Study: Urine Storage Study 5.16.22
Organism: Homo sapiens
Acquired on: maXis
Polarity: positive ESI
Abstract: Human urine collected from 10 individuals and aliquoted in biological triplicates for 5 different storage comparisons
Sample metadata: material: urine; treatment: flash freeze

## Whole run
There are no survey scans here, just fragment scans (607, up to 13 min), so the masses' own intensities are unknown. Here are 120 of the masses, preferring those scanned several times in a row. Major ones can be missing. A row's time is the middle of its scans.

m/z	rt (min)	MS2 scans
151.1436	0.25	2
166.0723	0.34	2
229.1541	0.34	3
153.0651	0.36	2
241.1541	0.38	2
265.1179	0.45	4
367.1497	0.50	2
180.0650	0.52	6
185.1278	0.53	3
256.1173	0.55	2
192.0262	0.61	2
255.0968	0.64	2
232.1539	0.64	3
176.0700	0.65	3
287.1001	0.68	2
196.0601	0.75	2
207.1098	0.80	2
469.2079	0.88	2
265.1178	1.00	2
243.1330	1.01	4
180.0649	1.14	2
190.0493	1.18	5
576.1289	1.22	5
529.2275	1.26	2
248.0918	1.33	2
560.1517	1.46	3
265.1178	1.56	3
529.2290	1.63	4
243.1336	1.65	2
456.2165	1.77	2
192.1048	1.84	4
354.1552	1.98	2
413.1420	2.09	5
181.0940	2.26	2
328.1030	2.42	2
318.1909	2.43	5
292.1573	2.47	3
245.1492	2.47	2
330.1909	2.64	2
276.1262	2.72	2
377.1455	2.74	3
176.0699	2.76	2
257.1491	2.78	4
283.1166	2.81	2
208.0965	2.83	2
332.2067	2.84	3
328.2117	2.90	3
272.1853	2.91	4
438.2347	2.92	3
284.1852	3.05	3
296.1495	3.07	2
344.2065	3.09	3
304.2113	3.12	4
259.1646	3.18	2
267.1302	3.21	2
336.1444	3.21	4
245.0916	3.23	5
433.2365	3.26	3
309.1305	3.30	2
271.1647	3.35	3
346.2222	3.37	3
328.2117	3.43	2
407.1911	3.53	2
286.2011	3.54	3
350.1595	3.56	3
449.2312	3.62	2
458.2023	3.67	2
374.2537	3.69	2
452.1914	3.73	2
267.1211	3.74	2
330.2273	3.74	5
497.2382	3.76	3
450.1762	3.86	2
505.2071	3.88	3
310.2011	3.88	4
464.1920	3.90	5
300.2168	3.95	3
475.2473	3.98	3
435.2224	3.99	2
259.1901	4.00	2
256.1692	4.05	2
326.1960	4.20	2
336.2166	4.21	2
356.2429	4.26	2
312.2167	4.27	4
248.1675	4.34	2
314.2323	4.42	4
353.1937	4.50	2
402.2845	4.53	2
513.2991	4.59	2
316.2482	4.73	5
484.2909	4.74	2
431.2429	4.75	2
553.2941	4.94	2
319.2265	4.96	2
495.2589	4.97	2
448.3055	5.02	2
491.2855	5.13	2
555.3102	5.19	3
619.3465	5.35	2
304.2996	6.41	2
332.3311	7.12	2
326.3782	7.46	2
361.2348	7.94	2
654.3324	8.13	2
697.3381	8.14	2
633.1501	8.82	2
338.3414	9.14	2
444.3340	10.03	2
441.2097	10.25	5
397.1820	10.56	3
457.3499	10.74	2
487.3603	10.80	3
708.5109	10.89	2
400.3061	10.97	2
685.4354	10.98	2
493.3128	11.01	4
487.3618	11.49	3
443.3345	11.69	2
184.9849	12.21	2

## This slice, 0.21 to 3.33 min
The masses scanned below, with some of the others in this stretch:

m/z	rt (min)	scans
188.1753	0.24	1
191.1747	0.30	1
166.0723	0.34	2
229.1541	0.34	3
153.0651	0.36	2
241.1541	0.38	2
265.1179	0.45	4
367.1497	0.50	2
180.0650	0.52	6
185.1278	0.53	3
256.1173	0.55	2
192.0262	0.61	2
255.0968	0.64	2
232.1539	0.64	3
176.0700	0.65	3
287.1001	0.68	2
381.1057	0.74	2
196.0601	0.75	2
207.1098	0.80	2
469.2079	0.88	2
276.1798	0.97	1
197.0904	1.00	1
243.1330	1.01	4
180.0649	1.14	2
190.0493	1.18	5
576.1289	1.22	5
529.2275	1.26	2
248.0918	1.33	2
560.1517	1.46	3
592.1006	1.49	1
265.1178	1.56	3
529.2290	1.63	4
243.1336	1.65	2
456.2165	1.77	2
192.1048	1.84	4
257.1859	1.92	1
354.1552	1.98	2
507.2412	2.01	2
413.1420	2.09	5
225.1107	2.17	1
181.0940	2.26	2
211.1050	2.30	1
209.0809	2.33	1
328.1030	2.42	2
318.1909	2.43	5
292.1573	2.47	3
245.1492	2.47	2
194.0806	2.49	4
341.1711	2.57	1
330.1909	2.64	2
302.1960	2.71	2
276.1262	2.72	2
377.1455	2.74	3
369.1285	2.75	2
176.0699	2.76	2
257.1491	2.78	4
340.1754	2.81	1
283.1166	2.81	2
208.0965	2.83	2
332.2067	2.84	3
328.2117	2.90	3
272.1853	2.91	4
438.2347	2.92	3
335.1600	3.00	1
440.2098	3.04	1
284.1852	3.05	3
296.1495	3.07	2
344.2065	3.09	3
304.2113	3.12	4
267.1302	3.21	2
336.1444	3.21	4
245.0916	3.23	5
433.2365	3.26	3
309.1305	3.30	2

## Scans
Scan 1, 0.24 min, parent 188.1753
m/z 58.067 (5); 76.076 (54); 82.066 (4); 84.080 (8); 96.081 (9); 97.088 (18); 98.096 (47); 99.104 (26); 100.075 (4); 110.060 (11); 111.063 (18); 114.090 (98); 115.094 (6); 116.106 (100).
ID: Best ion formula, uncertain: C9H22N3O+. The call may need more than this one scan. Confidence 0.67.

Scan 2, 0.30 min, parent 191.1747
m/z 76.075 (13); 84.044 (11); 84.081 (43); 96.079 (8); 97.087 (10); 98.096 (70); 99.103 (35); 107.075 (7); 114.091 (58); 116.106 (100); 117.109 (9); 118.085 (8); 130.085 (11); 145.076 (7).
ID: Best ion formula, uncertain: C9H23N2O2+. This ion alone may not settle the call. Confidence 0.86.

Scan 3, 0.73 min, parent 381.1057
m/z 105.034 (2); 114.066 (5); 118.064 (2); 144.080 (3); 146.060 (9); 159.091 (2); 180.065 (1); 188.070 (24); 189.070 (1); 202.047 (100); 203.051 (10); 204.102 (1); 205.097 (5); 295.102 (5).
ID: Assigned ions: 202.047 C9H9NNaO3+, 188.070 C11H10NO2+, 146.060 C9H8NO+. Best ion formula, uncertain: C18H18N2NaO6+. Confidence 0.84.

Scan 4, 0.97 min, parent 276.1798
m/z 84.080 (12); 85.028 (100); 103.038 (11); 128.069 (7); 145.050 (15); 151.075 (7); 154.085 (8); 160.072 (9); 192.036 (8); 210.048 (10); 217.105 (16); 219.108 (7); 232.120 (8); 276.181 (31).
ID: Neutral losses: C3H9N to 217.105. C13H26NO5+; most likely C13H25NO5 as [M+H]+. No structure assigned. Confidence 0.78.

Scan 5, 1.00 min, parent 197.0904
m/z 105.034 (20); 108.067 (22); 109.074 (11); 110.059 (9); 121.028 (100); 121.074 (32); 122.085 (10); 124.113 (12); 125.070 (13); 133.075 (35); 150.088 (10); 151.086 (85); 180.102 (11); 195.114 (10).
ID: Best ion formula, uncertain: C9H13N2O3+. Confidence 0.70.

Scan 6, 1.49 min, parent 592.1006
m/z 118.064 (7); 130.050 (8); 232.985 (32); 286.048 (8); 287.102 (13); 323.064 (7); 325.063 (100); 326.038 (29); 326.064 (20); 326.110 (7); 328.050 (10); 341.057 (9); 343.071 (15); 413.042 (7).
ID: Low-mass fragments fit 130.050 C5H8NO3+, 118.064 C8H8N+.

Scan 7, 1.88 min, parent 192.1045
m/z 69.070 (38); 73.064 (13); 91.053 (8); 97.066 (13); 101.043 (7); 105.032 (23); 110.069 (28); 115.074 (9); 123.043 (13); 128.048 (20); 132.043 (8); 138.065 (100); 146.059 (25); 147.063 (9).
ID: Best ion formula, uncertain: C8H18NO2S+. The call may need more than this one scan. Some main peaks are unassigned, so the spectrum may be mixed.

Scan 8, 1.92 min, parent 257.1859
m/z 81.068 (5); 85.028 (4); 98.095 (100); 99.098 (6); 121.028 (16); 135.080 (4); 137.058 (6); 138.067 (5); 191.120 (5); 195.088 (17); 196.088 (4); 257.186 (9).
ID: Low-mass fragments fit 98.095 C6H12N+. Formula candidates: C13H25N2O3+, score 0.68. If right, neutral C13H24N2O3, [M+H]+.

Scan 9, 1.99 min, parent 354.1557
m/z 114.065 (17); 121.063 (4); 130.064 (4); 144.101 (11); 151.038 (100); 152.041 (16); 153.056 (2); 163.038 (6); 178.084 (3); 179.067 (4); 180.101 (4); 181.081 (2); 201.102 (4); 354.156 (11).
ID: Low-mass fragments fit 144.101 C7H14NO2+, 114.065 C4H8N3O+.

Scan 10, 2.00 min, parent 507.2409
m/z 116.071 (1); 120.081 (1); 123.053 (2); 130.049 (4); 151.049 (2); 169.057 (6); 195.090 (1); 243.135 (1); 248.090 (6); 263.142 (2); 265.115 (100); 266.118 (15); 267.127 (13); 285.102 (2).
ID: Best ion formula, uncertain: C22H36N4NaO8+. Confidence 0.80. Class: Carboxylic acids and derivatives.

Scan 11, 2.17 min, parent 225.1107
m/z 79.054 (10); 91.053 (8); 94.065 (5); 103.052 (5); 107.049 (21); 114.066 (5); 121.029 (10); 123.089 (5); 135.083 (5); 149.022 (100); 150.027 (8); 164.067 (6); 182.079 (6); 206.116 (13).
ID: Peaks explained: 107.049 C7H7O+, 91.053 C7H7+, 79.054 C6H7+. C12H17O4+; most likely C12H16O4 as [M+H]+. No structure assigned. Some main peaks are unassigned, so the spectrum may be mixed.

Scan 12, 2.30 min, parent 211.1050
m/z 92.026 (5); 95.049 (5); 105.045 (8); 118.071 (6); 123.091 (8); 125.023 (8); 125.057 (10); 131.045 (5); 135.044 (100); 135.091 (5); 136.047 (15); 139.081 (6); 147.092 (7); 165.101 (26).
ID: Low-mass fragments fit 123.091 C7H11N2+.

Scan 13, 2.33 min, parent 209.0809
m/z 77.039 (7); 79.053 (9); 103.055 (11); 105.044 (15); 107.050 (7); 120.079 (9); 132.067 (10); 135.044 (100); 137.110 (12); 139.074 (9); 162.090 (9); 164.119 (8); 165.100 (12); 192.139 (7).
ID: C11H13O4+; most likely C11H12O4 as [M+H]+. No structure assigned. Confidence 0.82.

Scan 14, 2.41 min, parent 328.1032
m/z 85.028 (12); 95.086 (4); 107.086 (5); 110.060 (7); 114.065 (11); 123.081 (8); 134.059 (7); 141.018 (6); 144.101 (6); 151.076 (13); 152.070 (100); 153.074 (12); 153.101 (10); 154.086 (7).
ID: Neutral losses: C6H8O6 to 152.070. Peaks explained: 154.086 C8H12NO2+, 152.070 C8H10NO2+, 85.028 C4H5O2+. Tentatively Acetaminophen glucuronide, CC(=O)Nc1ccc(OC2OC(C(=O)O)C(O)C(O)C2O)cc1 or a related isomer (C14H17NO8, [M+H]+). Confidence 0.62.

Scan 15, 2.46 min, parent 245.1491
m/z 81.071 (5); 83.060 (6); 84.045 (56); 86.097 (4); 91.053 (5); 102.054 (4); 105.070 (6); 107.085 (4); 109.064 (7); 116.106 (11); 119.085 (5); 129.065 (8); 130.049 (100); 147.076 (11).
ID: Neutral losses: C5H7NO3 to 116.106. [M+H]+ of C11H20N2O4, probably hexanoylglutamine, CCCCCC(=O)NC(CCC(N)=O)C(=O)O. Confidence 0.74. Class: Carboxylic acids and derivatives.
Possible structures for C11H20N2O4 [M+H]+ (probability): hexanoylglutamine, CCCCCC(=O)NC(CCC(N)=O)C(=O)O: 74%; other: 26%

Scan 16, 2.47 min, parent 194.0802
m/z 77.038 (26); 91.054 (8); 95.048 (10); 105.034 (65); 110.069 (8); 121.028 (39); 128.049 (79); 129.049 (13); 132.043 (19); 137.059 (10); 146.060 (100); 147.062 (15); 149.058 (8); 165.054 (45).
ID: Fragments: 165.054 C9H9O3+, 146.060 C9H8NO+, 128.049 C9H6N+, 105.034 C7H5O+. C10H12NO3+; most likely C10H11NO3 as [M+H]+. No structure assigned. Confidence 0.75.
Possible structures for C10H11NO3 [M+H]+ (probability): Betamipron, O=C(O)CCNC(=O)c1ccccc1: 22%; 2-amino-4-oxo-4-phenylbutanoic acid, NC(CC(=O)c1ccccc1)C(=O)O: 10%; other: 68%

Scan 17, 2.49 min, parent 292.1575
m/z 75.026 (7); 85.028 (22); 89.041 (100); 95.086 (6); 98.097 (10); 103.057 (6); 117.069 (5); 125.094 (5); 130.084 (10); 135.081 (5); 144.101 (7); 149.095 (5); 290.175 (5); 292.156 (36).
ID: Best ion formula, uncertain: C13H26NO4S+. A better scan would help confirm this. Confidence 0.77.

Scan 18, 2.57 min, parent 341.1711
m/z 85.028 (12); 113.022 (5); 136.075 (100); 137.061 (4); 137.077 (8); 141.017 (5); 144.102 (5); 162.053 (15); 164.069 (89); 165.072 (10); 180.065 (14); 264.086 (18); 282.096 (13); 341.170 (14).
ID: Neutral losses: C3H9N to 282.096. Best ion formula, uncertain: C16H25N2O6+. The call may need more than this one scan. Confidence 0.62.

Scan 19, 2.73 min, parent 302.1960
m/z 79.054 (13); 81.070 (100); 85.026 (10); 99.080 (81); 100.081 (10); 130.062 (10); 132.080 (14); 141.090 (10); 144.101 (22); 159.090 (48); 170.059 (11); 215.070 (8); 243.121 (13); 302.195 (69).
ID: Neutral losses: C3H9N to 243.121. Best ion formula, uncertain: C15H28NO5+. Confidence 0.87.

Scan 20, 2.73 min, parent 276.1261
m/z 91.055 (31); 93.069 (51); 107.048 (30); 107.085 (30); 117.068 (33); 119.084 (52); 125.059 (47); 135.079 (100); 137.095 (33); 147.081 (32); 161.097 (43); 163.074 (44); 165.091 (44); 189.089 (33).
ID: Low-mass fragments fit 125.059 C7H9O2+, 119.084 C9H11+, 107.085 C8H11+, 93.069 C7H9+, 91.055 C7H7+. Often a marker: 91.055 (benzyl or tropylium); isomers are possible. Formula candidates: C12H22NO4S+, score 0.41.

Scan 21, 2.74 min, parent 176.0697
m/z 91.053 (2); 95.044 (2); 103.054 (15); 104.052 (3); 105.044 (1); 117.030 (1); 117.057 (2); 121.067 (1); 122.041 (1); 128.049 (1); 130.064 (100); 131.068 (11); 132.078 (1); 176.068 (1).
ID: Neutral losses: CH2O2 to 130.064. [M+H]+ of C10H9NO2, probably Indole-3-acetic acid, O=C(O)Cc1c[nH]c2ccccc12. Confidence 0.71.
Possible structures for C10H9NO2 [M+H]+ (probability): Indole-3-acetic acid, O=C(O)Cc1c[nH]c2ccccc12: 71%; other: 29%

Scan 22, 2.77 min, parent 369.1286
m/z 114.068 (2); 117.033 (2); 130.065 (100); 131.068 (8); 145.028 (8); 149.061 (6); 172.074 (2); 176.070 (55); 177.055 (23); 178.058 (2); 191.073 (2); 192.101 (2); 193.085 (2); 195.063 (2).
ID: C16H21N2O8+; most likely C16H17NO8 as [M+NH4]+. No structure assigned. Confidence 0.78.
Possible structures for C16H17NO8 [M+NH4]+ (probability): Indolylacetylglucuronide, O=C(Cc1c[nH]c2ccccc12)OC1OC(C(=O)O)C(O)C(O)C1O: 13%; O=C(O)Cc1cn(C2OC(C(=O)O)C(O)C(O)C2O)c2ccccc12 (in silico): 4%; other: 83%

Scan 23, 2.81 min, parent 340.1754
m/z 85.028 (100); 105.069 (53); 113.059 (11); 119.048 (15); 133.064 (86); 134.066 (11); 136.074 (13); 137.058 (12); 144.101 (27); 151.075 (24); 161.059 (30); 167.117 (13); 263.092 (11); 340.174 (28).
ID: A weak lead: CAR 10:4;O2, C17H25NO6, [M+H]+. Confidence 0.53.

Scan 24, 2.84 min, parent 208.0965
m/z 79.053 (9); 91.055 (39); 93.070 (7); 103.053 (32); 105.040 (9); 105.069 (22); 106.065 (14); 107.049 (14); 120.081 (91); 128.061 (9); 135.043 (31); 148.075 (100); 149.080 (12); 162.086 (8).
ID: Neutral losses: C2H4O2 to 148.075. Fragments: 148.075 C9H10NO+, 120.081 C8H10N+, 91.055 C7H7+. C11H14NO3+; most likely C11H13NO3 as [M+H]+. No structure assigned. Confidence 0.84.

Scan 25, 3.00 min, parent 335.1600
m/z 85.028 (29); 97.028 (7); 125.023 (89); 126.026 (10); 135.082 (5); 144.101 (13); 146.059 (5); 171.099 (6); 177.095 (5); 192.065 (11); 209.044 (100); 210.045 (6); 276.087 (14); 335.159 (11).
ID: Best ion formula, uncertain: C17H23N2O5+. Confidence 0.61.
Possible structures for C17H22N2O5 [M+H]+ (probability): C[N+](C)(C)CC(CC(=O)[O-])OC(=O)c1ccc(Cn2cccc2)o1 (in silico): 16%; other: 84%

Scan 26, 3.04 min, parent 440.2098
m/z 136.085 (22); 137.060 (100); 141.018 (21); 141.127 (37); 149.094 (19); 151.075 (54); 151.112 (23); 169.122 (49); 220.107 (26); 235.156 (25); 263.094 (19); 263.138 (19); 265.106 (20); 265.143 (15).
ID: Low-mass fragments fit 169.122 C10H17O2+, 151.112 C10H15O+, 141.127 C9H17O+.

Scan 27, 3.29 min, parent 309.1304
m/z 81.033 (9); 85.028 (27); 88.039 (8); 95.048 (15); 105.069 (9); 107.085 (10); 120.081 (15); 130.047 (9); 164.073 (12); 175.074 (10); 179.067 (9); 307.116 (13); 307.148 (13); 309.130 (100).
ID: Low-mass fragments fit 107.085 C8H11+, 105.069 C8H9+, 88.039 C3H6NO2+, 85.028 C4H5O2+.

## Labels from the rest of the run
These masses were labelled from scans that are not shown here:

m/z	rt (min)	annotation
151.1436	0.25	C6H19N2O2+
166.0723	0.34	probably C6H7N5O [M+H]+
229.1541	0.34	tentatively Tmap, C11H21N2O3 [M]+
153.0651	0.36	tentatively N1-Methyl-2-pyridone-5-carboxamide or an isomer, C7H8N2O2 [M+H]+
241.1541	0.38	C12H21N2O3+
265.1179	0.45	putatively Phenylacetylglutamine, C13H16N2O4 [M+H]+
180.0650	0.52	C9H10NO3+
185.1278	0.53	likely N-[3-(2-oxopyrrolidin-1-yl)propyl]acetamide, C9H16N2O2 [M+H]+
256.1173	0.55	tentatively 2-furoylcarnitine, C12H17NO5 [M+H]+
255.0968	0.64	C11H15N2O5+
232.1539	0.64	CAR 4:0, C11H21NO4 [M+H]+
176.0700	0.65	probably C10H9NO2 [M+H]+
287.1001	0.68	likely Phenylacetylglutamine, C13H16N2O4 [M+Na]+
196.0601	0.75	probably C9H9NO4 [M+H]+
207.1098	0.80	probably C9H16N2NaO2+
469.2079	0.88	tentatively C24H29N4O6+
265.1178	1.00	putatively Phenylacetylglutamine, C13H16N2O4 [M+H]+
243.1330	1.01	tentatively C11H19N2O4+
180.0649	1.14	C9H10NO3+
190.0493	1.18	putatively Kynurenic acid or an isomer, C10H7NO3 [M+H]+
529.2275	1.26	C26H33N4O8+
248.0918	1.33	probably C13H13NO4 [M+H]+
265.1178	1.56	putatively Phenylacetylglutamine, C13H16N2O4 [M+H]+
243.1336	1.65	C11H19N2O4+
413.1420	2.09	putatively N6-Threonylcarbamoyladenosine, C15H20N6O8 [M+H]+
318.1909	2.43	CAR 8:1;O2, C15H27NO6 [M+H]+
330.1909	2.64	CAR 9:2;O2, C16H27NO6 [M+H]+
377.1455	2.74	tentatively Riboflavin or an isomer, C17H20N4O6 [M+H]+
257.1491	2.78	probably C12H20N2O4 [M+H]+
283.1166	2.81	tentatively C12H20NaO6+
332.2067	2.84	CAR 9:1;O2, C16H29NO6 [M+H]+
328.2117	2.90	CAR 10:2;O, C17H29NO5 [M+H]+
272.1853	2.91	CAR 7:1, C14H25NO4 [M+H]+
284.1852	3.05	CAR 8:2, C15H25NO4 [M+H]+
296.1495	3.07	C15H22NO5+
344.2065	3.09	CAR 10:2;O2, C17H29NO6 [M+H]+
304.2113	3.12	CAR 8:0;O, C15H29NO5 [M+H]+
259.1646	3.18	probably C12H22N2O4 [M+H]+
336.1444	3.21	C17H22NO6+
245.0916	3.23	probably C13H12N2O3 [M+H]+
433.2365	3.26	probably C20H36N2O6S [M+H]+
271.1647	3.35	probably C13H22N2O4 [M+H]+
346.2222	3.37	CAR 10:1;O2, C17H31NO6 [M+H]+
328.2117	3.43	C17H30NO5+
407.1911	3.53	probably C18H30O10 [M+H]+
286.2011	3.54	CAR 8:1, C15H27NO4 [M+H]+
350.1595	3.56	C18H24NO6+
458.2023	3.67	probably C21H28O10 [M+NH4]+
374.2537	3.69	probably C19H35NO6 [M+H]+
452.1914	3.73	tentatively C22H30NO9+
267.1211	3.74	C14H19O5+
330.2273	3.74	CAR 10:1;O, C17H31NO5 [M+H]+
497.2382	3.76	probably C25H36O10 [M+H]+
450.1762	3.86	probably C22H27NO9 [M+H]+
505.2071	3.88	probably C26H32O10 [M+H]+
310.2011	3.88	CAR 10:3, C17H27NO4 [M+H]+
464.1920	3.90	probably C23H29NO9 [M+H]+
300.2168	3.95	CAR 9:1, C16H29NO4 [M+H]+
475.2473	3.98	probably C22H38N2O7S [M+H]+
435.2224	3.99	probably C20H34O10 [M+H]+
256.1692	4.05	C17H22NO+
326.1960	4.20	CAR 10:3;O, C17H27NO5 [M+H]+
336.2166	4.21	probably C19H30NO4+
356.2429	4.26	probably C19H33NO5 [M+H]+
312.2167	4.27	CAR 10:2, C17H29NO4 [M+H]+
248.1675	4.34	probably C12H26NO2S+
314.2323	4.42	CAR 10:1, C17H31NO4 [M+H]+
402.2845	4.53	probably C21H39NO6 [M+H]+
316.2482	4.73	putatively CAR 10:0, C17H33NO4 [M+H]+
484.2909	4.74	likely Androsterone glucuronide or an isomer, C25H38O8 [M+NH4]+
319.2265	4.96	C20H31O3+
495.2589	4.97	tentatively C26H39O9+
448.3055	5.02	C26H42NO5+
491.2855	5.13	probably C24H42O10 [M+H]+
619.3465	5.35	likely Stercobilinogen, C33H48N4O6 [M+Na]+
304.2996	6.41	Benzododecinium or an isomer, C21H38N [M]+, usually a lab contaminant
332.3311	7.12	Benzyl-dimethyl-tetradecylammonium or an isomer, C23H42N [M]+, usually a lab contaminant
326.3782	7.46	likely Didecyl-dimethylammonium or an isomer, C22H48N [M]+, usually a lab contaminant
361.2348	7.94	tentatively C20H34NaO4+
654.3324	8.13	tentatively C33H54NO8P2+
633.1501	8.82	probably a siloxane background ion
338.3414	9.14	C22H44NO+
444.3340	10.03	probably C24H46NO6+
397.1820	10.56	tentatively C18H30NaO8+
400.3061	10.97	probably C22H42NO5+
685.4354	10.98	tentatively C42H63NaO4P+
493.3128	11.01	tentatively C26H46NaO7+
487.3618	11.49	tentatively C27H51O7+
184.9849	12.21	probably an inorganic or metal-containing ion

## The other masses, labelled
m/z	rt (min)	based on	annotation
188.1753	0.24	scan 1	tentatively C9H22N3O+
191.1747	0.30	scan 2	tentatively C9H23N2O2+
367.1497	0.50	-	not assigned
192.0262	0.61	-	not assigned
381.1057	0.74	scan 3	tentatively C18H18N2NaO6+
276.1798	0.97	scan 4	probably C13H25NO5 [M+H]+
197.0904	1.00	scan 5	tentatively C9H13N2O3+
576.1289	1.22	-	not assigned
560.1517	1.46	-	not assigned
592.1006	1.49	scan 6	not assigned
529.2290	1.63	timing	probably [2M+H]+ of the molecule that gives 265.1178 (putatively Phenylacetylglutamine)
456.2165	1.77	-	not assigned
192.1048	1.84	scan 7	tentatively C8H18NO2S+ (the spectrum may be mixed)
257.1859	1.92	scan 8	not assigned
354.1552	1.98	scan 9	not assigned
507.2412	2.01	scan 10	tentatively C22H36N4NaO8+
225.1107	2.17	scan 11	probably C12H16O4 [M+H]+ (the spectrum may be mixed)
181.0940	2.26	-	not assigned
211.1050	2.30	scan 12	not assigned
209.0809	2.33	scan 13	probably C11H12O4 [M+H]+
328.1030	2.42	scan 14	tentatively Acetaminophen glucuronide or an isomer, C14H17NO8 [M+H]+
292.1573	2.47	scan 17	tentatively C13H26NO4S+
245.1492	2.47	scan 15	likely hexanoylglutamine, C11H20N2O4 [M+H]+
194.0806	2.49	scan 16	probably C10H11NO3 [M+H]+
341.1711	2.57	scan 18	tentatively C16H25N2O6+
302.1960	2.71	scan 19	tentatively C15H28NO5+
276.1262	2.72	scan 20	not assigned
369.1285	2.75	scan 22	probably C16H17NO8 [M+NH4]+
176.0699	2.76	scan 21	likely Indole-3-acetic acid, C10H9NO2 [M+H]+
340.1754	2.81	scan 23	tentatively CAR 10:4;O2, C17H25NO6 [M+H]+
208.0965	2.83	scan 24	probably C11H13NO3 [M+H]+
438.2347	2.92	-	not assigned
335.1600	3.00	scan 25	tentatively C17H23N2O5+
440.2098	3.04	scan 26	not assigned
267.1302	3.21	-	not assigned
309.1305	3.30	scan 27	not assigned
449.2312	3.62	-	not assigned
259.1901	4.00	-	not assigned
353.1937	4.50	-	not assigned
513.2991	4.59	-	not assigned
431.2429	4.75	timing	probably [M+H-2H2O]+ of the molecule that gives 484.2909 (likely Androsterone glucuronide or an isomer)
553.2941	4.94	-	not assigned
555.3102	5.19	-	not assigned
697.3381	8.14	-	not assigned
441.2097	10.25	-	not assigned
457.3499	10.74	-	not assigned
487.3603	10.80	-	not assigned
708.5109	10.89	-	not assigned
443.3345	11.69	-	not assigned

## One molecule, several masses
- At 1.56 min, 2 masses probably come from one molecule, putatively Phenylacetylglutamine (C13H16N2O4): 265.1178 [M+H]+ and 529.2290 [2M+H]+.
- At 4.74 min, 2 masses probably come from one molecule, likely Androsterone glucuronide or an isomer (C25H38O8): 484.2909 [M+NH4]+ and 431.2429 [M+H-2H2O]+.